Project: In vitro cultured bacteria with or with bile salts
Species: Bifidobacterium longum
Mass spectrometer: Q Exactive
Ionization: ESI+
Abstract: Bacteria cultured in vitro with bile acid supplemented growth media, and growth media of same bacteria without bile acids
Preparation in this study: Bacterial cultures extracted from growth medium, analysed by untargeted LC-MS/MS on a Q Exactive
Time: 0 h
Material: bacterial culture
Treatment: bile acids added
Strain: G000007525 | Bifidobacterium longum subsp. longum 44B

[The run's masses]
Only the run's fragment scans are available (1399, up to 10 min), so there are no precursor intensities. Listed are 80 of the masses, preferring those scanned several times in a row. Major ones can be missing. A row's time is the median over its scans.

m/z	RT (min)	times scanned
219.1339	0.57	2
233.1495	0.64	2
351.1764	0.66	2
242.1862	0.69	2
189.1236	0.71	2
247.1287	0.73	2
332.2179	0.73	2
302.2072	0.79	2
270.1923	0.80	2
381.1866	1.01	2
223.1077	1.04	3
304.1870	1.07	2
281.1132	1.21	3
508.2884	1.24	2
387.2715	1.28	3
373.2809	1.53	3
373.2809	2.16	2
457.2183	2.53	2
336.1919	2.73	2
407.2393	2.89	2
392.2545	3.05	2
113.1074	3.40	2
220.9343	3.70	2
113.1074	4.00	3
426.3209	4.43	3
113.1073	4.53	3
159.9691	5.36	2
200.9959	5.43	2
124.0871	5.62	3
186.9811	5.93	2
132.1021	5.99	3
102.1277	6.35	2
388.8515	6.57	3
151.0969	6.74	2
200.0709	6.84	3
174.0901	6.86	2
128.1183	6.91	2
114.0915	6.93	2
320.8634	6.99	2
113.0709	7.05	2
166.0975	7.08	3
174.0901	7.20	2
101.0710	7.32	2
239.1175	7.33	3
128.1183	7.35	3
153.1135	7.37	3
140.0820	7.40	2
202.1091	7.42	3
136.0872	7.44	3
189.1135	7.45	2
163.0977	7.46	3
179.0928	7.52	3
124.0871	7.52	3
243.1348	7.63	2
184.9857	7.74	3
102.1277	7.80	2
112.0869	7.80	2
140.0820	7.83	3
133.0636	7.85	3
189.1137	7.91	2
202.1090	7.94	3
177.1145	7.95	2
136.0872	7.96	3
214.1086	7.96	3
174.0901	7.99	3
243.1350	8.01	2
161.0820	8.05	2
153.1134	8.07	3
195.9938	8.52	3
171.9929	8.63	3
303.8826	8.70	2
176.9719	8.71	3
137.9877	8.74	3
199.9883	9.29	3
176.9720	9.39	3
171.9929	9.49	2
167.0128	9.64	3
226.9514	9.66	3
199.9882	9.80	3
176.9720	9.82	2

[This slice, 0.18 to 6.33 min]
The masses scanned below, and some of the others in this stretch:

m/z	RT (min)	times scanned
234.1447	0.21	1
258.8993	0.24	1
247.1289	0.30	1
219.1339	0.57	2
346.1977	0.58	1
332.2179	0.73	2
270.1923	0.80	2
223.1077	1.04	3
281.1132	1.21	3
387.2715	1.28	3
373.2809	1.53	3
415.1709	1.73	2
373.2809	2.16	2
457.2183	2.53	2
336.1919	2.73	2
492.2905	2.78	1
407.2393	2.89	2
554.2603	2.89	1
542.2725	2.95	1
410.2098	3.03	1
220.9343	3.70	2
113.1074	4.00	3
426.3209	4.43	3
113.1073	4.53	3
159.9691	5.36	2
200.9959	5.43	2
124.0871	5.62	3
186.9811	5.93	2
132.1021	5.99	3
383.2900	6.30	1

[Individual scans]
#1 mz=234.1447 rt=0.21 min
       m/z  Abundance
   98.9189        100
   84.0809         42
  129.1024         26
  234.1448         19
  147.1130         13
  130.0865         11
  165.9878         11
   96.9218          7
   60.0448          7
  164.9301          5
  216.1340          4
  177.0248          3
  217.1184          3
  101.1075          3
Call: Tentative composition C9H20N3O4+. This ion alone may not settle the call.

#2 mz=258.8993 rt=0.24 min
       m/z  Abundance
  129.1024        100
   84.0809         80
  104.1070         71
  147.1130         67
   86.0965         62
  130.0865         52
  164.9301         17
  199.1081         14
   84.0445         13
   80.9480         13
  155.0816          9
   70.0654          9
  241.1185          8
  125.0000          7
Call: Not annotated.

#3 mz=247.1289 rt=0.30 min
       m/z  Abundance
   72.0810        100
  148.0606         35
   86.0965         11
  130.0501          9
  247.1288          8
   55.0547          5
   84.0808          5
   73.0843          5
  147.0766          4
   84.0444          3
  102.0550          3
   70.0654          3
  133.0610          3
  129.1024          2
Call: C10H19N2O5+; most likely C10H18N2O5 as [M+H]+. No structure assigned. Estimated probability 0.99. Class: Carboxylic acids and derivatives.

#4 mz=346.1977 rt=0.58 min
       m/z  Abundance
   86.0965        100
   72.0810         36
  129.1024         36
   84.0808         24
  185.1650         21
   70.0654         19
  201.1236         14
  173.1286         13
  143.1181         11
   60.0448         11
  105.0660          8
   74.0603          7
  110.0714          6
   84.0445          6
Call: Neutral losses: C8H13NO5 to 143.1181. C15H28N3O6+; most likely C15H27N3O6 as [M+H]+. No structure assigned. A better scan would help confirm this. Estimated probability 0.88.

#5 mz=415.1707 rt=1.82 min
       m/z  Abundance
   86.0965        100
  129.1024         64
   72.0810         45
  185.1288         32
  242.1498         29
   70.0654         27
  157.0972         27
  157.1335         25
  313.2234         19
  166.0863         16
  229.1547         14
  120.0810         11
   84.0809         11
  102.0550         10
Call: Tentative composition C18H27N2O9+. Estimated probability 0.64.

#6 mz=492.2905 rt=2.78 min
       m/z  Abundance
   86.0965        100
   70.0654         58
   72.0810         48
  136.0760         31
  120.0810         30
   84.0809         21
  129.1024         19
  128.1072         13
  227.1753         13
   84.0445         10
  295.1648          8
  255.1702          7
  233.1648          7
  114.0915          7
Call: Low-mass fragments fit 136.0760 C8H10NO+, 120.0810 C8H10N+, 86.0965 C5H12N+, 72.0810 C4H10N+, 70.0654 C4H8N+. Commonly read as 136.0760 (tyrosine immonium), 120.0810 (phenylalanine immonium), 86.0965 (leucine or isoleucine immonium), though other structures fit.

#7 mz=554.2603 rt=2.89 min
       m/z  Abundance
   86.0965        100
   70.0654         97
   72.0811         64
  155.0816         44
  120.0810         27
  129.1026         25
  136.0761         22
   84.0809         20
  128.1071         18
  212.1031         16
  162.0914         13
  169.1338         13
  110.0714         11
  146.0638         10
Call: Low-mass fragments fit 155.0816 C7H11N2O2+, 120.0810 C8H10N+, 86.0965 C5H12N+, 72.0811 C4H10N+, 70.0654 C4H8N+. Commonly read as 120.0810 (phenylalanine immonium), 86.0965 (leucine or isoleucine immonium), 70.0654 (proline immonium), though other structures fit. Candidate ion formulas, none certain: C28H36N5O7+ 0.13.

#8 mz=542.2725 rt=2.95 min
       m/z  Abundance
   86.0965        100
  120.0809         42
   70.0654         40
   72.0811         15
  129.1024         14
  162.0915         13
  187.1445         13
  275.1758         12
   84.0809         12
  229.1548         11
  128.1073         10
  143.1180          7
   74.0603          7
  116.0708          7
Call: Low-mass fragments fit 129.1024 C6H13N2O+, 120.0809 C8H10N+, 86.0965 C5H12N+, 72.0811 C4H10N+, 70.0654 C4H8N+. Commonly read as 120.0809 (phenylalanine immonium), 86.0965 (leucine or isoleucine immonium), 70.0654 (proline immonium), though other structures fit.

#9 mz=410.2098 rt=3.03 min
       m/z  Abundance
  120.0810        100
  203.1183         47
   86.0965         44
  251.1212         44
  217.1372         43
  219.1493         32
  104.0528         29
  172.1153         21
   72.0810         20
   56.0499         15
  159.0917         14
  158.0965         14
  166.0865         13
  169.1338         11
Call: [M+H]+ of C20H31N3O4S; a weak lead is Met-Leu-Phe acetate salt, CSCCC(N)C(=O)NC(CC(C)C)C(=O)NC(Cc1ccccc1)C(=O)O or something close to it. Estimated probability 0.52. Class: Polypeptides.

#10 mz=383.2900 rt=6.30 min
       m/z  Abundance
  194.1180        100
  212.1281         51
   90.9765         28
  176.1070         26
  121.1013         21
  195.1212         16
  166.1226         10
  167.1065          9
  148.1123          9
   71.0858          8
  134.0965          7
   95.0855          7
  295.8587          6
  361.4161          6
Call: C21H39N2O4+; most likely C21H35NO4 as [M+NH4]+. No structure assigned. Estimated probability 0.86.

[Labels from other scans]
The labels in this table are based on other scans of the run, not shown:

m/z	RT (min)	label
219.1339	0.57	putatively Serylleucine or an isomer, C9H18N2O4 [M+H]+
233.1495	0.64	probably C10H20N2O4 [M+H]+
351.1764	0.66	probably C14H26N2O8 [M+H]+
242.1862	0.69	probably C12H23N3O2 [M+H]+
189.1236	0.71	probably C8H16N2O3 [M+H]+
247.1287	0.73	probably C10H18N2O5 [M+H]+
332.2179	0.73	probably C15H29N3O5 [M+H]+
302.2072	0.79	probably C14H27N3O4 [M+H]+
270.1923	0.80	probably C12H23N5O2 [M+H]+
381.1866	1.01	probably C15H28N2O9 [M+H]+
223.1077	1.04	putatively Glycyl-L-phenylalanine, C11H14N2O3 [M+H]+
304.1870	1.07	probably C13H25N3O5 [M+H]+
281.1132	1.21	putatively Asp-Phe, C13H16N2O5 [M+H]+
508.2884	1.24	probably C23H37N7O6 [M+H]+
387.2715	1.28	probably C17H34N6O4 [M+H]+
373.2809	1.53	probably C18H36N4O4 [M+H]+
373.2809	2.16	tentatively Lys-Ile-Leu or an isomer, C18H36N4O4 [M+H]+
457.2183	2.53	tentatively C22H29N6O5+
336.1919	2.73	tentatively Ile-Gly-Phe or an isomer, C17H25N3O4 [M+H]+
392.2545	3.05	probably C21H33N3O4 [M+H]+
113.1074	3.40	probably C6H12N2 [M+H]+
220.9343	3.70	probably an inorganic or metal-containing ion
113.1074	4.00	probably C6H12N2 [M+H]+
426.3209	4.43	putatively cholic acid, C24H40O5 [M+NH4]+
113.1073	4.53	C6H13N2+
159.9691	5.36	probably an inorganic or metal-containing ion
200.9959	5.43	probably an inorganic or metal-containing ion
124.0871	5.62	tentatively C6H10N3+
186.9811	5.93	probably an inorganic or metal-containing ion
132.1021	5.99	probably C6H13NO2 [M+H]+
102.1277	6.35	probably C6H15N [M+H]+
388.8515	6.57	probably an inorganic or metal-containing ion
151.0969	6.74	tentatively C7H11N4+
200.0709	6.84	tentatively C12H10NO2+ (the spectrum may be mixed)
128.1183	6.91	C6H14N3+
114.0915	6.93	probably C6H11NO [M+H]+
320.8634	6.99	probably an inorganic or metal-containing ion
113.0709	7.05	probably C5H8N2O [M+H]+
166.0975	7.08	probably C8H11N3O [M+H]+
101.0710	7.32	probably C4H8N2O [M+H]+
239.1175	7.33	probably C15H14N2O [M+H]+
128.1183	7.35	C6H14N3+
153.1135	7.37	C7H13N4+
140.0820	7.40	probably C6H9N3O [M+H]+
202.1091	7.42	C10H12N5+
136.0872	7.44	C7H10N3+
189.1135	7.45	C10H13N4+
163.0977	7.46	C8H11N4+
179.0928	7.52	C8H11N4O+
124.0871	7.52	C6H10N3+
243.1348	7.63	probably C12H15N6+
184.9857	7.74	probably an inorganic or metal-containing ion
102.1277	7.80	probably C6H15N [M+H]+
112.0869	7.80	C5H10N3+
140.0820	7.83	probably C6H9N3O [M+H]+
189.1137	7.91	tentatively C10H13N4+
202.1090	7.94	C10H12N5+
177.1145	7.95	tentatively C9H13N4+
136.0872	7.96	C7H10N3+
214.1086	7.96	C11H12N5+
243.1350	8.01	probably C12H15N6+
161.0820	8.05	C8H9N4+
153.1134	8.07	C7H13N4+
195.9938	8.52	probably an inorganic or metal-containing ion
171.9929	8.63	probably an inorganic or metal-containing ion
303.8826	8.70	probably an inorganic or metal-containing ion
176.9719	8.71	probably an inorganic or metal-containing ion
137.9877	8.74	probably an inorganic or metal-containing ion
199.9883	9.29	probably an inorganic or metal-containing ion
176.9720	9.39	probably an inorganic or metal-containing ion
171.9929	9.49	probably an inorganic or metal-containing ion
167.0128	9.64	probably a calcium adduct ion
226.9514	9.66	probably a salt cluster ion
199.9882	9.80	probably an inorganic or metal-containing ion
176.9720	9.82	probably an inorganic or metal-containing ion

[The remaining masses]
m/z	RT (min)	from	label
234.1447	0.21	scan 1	tentatively C9H20N3O4+
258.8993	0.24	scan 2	unknown
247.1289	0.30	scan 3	probably C10H18N2O5 [M+H]+
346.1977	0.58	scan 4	probably C15H27N3O6 [M+H]+
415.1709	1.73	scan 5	tentatively C18H27N2O9+
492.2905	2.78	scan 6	unknown
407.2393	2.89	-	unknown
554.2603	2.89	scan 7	unknown
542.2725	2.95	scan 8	unknown
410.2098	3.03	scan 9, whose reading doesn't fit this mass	unknown
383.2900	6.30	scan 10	probably C21H35NO4 [M+NH4]+
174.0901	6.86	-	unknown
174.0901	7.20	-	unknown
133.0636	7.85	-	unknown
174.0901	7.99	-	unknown